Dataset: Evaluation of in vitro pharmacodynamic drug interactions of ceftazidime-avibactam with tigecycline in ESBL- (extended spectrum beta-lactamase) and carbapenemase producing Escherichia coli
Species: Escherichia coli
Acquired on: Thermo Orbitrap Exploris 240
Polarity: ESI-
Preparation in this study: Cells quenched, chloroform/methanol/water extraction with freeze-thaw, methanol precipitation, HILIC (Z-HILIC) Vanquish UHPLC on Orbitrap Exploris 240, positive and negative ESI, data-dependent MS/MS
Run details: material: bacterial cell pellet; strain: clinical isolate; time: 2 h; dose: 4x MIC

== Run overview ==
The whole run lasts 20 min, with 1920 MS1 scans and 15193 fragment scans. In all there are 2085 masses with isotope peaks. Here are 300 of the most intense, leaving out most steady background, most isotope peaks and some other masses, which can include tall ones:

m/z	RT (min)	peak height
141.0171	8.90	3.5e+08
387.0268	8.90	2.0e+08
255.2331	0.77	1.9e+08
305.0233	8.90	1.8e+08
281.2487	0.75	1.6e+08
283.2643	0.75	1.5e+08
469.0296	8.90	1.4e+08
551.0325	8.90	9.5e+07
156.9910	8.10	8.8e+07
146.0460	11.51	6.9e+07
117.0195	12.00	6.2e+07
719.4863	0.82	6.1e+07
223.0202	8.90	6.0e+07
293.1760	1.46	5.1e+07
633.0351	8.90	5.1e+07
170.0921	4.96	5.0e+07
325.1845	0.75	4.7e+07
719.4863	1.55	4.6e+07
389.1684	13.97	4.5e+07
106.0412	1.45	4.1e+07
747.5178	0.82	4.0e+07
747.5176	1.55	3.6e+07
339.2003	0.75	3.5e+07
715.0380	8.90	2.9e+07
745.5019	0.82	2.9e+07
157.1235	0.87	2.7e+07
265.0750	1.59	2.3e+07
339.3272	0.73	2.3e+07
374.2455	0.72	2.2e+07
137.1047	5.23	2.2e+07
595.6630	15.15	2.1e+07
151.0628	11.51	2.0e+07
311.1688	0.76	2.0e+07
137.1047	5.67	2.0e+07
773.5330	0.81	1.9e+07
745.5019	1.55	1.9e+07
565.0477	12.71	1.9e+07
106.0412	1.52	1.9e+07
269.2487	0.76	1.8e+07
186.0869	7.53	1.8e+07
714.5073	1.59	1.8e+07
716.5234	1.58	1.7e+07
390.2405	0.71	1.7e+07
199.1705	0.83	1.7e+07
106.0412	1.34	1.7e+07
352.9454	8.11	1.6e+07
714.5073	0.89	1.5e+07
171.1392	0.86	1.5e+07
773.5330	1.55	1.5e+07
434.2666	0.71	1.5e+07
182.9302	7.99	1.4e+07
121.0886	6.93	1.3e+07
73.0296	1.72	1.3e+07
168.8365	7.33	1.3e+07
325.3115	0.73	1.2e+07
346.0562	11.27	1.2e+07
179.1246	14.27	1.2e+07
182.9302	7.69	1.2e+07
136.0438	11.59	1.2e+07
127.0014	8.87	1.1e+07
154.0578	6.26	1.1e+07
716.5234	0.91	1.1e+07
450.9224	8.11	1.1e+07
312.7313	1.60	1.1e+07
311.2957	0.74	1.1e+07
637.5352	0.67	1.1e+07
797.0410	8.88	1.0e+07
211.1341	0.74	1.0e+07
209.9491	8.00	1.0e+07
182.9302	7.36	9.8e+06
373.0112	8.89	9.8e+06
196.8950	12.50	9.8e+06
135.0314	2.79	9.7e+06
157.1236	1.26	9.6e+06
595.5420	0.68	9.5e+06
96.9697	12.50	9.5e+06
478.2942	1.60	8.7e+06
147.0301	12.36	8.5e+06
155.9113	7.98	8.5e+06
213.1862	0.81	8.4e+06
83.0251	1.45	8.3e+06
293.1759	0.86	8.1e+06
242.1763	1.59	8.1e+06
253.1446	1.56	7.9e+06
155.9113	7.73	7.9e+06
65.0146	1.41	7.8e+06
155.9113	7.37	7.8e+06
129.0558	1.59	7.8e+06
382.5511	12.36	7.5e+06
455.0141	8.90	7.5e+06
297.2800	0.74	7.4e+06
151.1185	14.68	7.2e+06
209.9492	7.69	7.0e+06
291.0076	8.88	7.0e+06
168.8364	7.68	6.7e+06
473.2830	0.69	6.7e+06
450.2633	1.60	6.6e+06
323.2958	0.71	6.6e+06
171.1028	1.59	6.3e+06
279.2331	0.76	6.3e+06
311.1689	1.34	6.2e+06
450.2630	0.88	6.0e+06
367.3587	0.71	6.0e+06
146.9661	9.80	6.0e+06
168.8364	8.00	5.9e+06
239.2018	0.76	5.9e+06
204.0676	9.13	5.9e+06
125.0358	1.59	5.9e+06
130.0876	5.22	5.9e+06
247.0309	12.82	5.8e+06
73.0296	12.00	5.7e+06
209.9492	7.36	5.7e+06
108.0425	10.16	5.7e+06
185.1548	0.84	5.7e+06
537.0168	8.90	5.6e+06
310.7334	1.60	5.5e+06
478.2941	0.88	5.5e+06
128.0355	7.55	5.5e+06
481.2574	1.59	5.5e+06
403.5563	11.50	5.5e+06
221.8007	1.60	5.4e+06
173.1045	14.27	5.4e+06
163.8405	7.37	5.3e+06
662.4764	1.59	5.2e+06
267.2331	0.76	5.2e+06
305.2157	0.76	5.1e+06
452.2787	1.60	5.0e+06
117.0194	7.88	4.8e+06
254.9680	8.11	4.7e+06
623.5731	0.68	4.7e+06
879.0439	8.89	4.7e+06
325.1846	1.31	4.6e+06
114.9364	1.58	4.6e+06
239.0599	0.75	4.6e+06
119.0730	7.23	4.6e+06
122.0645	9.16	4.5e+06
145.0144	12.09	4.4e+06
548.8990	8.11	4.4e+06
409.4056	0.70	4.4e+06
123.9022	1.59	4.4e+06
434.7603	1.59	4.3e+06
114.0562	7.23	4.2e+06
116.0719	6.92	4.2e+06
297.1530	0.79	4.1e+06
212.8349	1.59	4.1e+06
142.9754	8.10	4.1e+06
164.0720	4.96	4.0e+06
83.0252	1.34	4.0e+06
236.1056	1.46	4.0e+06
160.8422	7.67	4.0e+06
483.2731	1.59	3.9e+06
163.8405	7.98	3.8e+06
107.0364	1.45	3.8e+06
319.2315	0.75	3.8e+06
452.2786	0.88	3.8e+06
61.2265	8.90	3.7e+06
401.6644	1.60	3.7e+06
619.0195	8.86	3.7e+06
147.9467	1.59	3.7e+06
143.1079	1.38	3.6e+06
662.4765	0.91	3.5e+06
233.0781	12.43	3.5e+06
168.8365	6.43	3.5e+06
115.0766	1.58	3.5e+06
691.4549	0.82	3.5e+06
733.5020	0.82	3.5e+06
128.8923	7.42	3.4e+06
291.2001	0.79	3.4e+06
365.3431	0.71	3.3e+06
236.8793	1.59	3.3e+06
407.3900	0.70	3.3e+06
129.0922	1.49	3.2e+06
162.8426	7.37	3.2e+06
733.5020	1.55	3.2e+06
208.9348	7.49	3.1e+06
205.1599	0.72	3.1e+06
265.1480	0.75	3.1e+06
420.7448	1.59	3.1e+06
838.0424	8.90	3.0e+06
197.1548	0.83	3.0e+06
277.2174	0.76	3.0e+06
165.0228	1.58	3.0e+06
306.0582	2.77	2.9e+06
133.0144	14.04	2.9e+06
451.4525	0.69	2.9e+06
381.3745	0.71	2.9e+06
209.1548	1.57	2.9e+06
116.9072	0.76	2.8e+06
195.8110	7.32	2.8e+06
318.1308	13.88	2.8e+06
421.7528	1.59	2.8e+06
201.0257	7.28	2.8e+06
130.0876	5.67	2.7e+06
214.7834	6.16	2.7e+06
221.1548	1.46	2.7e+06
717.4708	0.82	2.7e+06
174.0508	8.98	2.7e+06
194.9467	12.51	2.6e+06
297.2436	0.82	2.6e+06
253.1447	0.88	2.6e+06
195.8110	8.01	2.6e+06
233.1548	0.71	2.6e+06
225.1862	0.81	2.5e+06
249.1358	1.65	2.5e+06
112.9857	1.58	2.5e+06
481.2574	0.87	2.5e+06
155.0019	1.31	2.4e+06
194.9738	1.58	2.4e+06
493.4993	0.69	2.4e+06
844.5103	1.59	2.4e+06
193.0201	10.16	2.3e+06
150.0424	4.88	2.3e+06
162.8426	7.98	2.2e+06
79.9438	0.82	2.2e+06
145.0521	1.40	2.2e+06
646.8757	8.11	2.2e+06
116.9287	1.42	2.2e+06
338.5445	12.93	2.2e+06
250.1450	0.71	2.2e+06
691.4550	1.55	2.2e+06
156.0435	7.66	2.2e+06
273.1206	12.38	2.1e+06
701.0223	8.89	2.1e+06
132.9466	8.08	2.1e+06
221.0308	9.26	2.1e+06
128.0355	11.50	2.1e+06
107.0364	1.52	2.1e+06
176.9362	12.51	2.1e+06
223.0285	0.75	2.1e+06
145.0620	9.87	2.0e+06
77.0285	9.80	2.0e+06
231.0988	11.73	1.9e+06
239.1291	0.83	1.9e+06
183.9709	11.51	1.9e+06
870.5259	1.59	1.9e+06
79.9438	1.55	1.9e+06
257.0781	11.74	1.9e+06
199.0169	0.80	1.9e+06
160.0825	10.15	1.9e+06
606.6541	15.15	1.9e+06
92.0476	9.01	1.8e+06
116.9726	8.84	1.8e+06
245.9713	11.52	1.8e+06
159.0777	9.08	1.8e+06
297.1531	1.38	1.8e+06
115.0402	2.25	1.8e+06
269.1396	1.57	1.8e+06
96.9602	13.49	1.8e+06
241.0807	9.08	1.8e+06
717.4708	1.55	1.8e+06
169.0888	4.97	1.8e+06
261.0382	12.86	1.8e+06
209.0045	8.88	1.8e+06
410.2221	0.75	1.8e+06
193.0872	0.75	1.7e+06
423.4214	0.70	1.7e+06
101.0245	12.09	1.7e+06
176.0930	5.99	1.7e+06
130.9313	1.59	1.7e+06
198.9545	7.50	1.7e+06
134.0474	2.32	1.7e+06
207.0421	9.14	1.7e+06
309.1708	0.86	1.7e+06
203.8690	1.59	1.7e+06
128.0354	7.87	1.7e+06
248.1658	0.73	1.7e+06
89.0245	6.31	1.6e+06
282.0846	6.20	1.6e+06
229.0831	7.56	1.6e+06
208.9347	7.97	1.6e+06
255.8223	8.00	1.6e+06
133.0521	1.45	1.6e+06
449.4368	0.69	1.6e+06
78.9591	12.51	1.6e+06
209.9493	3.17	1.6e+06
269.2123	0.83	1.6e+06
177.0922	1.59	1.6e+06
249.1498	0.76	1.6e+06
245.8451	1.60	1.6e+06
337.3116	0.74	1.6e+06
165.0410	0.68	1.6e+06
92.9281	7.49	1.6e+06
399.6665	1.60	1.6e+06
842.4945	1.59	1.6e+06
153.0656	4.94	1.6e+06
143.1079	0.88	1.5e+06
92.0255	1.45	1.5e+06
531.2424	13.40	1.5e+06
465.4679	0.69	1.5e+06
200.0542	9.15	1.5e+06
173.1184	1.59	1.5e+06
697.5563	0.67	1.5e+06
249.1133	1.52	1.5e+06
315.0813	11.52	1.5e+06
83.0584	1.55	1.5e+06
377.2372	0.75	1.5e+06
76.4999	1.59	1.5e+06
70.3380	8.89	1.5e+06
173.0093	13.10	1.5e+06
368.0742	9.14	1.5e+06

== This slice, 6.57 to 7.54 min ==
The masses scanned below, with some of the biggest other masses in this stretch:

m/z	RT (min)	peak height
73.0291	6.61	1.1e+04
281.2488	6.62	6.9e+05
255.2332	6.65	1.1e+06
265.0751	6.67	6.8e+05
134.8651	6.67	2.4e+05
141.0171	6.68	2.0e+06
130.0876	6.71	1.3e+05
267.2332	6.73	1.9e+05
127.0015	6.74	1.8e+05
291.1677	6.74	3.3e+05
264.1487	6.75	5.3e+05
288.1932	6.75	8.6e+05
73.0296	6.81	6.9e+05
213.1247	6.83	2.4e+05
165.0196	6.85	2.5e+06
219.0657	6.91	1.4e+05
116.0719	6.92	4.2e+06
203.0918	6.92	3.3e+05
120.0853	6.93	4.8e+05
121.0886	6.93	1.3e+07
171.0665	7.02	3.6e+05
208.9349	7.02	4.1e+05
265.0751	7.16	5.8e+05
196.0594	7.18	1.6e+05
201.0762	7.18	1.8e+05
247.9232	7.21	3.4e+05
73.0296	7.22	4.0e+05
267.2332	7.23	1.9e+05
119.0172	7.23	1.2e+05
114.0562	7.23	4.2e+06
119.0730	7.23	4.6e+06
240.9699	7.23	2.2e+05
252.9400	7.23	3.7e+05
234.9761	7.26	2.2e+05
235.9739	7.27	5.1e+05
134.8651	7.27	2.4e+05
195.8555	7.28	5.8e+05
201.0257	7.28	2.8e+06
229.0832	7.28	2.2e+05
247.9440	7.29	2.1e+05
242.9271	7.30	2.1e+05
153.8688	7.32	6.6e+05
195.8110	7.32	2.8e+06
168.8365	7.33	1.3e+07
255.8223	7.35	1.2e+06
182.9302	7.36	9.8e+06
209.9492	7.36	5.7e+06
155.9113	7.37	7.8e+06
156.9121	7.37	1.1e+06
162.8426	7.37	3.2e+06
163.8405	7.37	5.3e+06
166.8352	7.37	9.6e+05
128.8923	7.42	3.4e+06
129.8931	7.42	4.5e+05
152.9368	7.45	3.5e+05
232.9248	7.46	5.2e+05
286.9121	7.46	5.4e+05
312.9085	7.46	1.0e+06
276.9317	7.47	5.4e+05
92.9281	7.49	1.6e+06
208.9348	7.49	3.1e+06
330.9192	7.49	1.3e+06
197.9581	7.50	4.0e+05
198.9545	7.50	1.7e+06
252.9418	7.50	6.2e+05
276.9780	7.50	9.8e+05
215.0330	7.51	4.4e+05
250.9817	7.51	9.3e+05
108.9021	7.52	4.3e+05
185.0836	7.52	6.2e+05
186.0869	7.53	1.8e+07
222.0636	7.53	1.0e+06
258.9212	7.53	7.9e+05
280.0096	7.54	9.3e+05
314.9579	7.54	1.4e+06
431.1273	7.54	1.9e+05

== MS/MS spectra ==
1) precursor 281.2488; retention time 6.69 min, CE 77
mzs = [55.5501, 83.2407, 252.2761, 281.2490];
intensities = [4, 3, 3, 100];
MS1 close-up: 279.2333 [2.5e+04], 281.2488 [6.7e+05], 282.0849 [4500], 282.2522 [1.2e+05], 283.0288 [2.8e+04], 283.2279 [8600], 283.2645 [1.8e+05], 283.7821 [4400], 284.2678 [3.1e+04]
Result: Ion formula C18H33O2-; adduct and structure open. This scan alone may not settle the call.

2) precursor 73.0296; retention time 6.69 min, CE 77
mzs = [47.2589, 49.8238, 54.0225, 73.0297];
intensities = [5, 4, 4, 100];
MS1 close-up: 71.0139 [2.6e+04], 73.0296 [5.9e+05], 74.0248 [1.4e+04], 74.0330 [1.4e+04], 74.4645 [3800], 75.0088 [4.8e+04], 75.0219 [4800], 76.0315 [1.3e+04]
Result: Ion formula C3H5O2-; adduct and structure open. This scan alone may not settle the call.

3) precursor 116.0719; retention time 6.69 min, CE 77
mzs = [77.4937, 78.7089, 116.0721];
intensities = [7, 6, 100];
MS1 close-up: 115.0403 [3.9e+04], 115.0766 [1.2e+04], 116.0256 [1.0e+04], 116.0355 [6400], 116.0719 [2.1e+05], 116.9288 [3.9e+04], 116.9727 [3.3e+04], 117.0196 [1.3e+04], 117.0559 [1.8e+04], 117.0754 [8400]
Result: Ion formula probably C5H10NO2-. This scan alone may not settle the call.

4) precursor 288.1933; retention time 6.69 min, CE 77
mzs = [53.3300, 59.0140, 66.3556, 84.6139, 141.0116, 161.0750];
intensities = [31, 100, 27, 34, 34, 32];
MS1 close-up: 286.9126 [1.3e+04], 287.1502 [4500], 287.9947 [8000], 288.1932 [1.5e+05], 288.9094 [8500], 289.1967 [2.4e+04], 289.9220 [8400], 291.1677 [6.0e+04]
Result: Ion formula probably C13H26N3O4-. This scan alone may not settle the call. Some main peaks are unassigned, so the spectrum may be mixed.

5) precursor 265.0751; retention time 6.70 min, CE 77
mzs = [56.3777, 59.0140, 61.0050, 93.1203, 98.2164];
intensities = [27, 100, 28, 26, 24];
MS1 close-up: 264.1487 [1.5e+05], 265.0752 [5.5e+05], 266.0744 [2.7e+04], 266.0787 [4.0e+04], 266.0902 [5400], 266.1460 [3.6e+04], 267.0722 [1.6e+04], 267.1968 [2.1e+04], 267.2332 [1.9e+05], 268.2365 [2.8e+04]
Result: Ion formula C10H17O6S-; adduct and structure open. This scan alone may not settle the call. Some main peaks are unassigned, so the spectrum may be mixed.

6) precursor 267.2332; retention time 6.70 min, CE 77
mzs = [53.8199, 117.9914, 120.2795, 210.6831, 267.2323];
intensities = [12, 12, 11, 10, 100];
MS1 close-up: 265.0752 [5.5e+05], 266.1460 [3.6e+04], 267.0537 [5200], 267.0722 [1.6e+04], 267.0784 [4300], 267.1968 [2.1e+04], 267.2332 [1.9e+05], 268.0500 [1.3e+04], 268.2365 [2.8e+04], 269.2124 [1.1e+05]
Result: Ion formula probably C17H31O2-. This scan alone may not settle the call.

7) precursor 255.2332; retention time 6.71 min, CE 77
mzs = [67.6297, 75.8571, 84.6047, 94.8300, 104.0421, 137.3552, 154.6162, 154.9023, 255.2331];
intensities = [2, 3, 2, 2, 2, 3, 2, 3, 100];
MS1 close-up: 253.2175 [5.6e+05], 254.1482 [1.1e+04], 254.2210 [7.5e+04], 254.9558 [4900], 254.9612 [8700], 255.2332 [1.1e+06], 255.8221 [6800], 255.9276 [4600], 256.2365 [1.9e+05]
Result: Ion formula C16H31O2-; adduct and structure open. This scan alone may not settle the call.

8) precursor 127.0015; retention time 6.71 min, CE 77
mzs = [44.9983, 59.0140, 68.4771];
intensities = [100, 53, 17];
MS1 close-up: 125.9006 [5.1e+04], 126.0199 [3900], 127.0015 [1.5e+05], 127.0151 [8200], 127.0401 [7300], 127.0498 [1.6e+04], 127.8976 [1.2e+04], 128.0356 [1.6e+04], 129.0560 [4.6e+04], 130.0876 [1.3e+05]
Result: Probably not a sample metabolite as such: salt cluster ion, C3H4O4Na-. (p = 0.97)

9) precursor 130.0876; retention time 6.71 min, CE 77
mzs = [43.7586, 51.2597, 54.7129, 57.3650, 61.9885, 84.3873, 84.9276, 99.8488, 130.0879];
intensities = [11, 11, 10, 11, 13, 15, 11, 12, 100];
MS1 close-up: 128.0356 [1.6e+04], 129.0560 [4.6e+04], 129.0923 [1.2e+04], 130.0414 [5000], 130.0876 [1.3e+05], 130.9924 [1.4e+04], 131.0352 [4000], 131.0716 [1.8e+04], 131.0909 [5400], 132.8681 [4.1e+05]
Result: Ion formula C6H12NO2-; adduct and structure open. This scan alone may not settle the call.

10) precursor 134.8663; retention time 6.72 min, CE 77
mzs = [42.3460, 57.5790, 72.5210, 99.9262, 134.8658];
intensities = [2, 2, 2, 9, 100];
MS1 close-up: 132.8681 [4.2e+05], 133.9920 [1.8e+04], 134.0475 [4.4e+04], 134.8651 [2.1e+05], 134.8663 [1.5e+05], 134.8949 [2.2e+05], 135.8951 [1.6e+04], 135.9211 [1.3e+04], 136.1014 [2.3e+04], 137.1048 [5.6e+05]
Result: Likely inorganic or metal-containing ion. This scan alone may not settle the call. (p = 0.78) The spectrum may be mixed.

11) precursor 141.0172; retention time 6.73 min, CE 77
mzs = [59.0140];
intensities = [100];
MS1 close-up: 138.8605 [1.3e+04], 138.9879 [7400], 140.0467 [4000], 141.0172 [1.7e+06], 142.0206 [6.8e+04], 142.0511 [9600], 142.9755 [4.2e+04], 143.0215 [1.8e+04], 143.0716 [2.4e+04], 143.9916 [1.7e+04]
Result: Ion formula probably C4H6NaO4-. This ion alone may not settle the call. (p = 0.78).
Peak assignments:
- 59.0140 C2H3O2- loss of C2H3NaO2

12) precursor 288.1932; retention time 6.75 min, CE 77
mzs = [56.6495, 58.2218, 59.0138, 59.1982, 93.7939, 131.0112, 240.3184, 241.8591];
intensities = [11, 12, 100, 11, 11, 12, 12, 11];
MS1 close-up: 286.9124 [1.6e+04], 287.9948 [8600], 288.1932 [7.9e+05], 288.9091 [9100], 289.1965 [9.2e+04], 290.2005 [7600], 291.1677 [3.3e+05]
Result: C13H26N3O4-; most likely C13H27N3O4 as [M-H]-. No structure assigned. (p = 0.73).
Peak assignments:
- 59.0138 C2H3O2-

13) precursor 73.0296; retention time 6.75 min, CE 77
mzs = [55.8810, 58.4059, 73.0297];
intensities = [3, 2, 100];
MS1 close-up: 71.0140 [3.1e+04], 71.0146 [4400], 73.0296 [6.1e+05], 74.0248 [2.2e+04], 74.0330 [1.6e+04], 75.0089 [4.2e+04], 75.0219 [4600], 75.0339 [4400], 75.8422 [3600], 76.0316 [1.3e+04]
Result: Ion formula probably C3H5O2-. This scan alone may not settle the call.

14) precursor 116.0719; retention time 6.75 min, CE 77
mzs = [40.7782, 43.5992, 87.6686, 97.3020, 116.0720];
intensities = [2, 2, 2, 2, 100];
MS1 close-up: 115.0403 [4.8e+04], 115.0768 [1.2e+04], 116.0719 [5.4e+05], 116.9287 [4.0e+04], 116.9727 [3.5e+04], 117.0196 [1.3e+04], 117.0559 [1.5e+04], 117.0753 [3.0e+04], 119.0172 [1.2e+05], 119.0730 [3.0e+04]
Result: Ion formula probably C5H10NO2-. This scan alone may not settle the call.

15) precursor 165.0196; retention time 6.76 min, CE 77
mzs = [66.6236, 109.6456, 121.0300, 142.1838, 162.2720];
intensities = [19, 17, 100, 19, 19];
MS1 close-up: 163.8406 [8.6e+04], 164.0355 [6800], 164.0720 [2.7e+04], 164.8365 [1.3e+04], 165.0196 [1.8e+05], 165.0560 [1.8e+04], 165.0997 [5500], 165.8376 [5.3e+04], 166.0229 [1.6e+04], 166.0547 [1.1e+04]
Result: Ion formula probably C8H5O4-. (p = 0.73).
Peak assignments:
- 121.0300 C7H5O2- loss of CO2

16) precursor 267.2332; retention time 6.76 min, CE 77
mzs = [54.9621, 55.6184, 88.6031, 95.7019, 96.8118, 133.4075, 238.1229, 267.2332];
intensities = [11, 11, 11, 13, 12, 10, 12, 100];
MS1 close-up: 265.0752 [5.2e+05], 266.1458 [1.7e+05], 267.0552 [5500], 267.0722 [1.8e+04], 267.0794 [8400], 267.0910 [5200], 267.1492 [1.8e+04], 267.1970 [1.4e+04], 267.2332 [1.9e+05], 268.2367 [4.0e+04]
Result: Ion formula probably C17H31O2-. This scan alone may not settle the call.

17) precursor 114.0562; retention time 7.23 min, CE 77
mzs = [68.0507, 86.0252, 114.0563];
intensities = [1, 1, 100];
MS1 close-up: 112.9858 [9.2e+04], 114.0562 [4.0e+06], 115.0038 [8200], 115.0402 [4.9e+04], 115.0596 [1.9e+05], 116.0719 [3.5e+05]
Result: Ion formula C5H8NO2-; adduct and structure open. (p = 1.00). Likely class: Carboxylic acids and derivatives.
Peak assignments:
- 68.0507 C4H6N- loss of CH2O2
- 86.0252 C3H4NO2- loss of C2H4
- 114.0563 precursor

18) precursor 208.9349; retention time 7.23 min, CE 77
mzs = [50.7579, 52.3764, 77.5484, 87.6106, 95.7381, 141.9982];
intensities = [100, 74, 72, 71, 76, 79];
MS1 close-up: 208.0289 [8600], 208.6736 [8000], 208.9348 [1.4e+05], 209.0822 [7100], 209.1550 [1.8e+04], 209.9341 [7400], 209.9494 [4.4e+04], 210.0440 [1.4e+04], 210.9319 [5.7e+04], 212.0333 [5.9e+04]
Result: Likely inorganic or metal-containing ion. This scan alone may not settle the call. (p = 0.76)

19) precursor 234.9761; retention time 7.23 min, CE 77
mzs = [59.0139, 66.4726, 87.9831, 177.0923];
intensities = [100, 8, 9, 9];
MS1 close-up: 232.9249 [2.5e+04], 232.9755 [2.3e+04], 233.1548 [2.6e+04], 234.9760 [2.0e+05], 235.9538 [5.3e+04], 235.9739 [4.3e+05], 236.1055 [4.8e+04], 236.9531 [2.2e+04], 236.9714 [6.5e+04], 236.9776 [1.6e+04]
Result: Likely inorganic or metal-containing ion. This scan alone may not settle the call. (p = 0.78)

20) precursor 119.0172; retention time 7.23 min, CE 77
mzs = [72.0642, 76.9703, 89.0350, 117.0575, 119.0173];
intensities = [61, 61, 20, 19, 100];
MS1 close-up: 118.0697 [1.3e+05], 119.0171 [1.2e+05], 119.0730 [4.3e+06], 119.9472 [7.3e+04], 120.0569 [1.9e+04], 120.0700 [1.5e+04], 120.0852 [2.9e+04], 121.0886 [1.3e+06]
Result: Ion formula probably C4H7O2S-. This scan alone may not settle the call. The spectrum may be mixed.

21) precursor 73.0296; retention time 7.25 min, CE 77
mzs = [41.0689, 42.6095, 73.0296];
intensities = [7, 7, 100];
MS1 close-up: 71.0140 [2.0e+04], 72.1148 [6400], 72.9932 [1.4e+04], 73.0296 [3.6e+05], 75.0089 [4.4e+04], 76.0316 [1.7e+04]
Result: Ion formula C3H5O2-; adduct and structure open. This scan alone may not settle the call.

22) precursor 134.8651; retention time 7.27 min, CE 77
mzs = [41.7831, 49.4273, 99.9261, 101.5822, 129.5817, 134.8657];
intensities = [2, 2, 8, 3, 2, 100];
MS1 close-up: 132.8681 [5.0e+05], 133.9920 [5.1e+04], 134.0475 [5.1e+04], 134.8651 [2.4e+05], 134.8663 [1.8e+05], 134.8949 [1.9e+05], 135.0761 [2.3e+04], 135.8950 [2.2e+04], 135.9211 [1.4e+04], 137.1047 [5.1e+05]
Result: Likely inorganic or metal-containing ion. This scan alone may not settle the call. (p = 0.78) The spectrum may be mixed.

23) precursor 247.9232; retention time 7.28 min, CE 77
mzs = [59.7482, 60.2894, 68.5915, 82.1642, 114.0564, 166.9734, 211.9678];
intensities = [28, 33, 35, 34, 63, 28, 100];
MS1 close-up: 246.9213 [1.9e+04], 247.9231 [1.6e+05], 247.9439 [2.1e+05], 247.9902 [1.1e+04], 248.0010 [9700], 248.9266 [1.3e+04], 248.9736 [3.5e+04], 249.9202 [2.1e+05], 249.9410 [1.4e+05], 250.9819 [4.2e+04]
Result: Likely inorganic or metal-containing ion. (p = 0.80) The spectrum may be mixed.

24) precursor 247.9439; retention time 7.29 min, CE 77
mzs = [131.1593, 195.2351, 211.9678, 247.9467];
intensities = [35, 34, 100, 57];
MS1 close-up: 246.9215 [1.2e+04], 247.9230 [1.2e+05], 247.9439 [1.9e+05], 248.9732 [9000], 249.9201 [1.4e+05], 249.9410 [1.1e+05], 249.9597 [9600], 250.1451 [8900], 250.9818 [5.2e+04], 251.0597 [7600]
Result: Likely inorganic or metal-containing ion. This scan alone may not settle the call. (p = 0.78)

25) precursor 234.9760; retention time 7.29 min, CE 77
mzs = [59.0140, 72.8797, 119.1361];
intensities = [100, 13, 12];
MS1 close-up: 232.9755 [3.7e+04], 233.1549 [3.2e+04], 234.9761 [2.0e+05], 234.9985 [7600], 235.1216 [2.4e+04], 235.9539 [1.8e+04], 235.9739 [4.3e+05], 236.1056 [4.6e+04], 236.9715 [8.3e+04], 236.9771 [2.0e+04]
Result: Likely inorganic or metal-containing ion. This scan alone may not settle the call. (p = 0.78)

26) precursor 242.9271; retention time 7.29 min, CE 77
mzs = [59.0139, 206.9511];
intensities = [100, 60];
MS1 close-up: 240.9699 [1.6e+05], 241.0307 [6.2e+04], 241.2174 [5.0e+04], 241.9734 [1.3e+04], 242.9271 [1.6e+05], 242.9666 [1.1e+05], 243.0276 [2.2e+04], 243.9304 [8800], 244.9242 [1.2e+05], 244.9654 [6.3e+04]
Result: Likely inorganic or metal-containing ion. This scan alone may not settle the call. (p = 0.78)

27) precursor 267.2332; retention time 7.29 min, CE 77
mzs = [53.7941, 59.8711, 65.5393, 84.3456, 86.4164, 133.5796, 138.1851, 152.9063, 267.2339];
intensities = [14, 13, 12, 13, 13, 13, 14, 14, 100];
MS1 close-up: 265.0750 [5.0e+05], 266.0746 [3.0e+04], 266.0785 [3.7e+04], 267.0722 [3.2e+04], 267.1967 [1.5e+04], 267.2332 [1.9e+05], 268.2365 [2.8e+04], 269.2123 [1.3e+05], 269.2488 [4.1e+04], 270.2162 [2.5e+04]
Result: Ion formula probably C17H31O2-. This scan alone may not settle the call. Some main peaks are unassigned, so the spectrum may be mixed.

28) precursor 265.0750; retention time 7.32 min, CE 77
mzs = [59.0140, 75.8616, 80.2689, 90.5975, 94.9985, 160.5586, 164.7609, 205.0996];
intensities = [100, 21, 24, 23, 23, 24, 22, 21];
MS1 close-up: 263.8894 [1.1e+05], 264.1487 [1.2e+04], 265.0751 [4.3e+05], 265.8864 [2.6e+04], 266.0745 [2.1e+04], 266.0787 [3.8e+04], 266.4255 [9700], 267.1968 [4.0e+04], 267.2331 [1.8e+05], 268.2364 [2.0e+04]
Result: Ion formula C10H17O6S-; adduct and structure open. This scan alone may not settle the call. Some main peaks are unassigned, so the spectrum may be mixed.

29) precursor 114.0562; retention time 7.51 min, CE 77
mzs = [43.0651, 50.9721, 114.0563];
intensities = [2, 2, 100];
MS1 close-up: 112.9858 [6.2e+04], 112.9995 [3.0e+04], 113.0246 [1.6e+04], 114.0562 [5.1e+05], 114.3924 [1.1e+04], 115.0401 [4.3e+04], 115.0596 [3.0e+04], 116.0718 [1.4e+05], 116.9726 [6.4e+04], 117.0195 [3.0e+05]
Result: Ion formula C5H8NO2-; adduct and structure open. This scan alone may not settle the call.

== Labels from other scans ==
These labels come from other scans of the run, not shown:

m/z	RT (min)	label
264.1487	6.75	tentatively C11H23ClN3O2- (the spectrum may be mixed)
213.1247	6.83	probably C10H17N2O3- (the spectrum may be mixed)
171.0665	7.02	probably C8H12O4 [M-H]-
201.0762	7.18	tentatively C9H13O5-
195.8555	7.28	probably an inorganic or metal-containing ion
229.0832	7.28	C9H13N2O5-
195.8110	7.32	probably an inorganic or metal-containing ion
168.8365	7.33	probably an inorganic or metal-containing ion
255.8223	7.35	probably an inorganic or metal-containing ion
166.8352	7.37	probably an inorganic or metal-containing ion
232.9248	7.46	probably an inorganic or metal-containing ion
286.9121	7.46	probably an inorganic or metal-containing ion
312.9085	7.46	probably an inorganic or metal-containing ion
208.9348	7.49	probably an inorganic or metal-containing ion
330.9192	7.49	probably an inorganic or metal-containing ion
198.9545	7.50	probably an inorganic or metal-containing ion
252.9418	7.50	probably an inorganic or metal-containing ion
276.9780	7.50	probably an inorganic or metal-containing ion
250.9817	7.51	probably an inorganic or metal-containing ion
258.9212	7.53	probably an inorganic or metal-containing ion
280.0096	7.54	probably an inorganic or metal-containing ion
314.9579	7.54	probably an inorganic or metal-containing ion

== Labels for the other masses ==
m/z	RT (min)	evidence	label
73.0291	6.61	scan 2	probably C3H5O2-
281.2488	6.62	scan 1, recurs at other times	probably C18H33O2- (perhaps background, or a peak's tail)
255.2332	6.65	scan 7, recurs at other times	probably C16H31O2- (perhaps background, or a peak's tail)
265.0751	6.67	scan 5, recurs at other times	probably C10H17O6S- (the spectrum may be mixed) (perhaps background, or a peak's tail)
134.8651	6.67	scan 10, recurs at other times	probably an inorganic or metal-containing ion (perhaps background, or a peak's tail)
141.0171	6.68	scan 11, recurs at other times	tentatively C4H6NaO4- (perhaps background, or a peak's tail)
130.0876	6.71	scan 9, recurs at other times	probably C6H12NO2- (perhaps background, or a peak's tail)
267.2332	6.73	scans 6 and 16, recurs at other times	tentatively C17H31O2- (perhaps background, or a peak's tail)
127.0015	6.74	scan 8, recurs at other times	probably a salt cluster ion (perhaps background, or a peak's tail)
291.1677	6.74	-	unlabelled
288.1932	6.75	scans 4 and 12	probably C13H27N3O4 [M-H]-
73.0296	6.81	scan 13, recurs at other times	tentatively C3H5O2- (perhaps background, or a peak's tail)
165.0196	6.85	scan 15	tentatively C8H5O4-
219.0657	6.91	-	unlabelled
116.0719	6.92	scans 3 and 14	tentatively C5H10NO2-
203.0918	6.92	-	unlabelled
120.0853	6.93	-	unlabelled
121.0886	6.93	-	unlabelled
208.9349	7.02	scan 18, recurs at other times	probably an inorganic or metal-containing ion (perhaps background, or a peak's tail)
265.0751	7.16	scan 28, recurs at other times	probably C10H17O6S- (the spectrum may be mixed) (perhaps background, or a peak's tail)
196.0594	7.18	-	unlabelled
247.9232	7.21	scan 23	probably an inorganic or metal-containing ion
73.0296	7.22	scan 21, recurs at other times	probably C3H5O2- (perhaps background, or a peak's tail)
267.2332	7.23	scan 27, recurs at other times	tentatively C17H31O2- (the spectrum may be mixed) (perhaps background, or a peak's tail)
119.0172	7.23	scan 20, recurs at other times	tentatively C4H7O2S- (the spectrum may be mixed) (perhaps background, or a peak's tail)
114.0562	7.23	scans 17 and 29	C5H8NO2-
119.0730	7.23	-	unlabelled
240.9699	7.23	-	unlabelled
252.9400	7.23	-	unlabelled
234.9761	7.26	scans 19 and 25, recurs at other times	probably an inorganic or metal-containing ion (perhaps background, or a peak's tail)
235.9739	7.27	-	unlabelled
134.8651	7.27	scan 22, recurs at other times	probably an inorganic or metal-containing ion (perhaps background, or a peak's tail)
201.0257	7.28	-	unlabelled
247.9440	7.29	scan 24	probably an inorganic or metal-containing ion
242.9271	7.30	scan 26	probably an inorganic or metal-containing ion
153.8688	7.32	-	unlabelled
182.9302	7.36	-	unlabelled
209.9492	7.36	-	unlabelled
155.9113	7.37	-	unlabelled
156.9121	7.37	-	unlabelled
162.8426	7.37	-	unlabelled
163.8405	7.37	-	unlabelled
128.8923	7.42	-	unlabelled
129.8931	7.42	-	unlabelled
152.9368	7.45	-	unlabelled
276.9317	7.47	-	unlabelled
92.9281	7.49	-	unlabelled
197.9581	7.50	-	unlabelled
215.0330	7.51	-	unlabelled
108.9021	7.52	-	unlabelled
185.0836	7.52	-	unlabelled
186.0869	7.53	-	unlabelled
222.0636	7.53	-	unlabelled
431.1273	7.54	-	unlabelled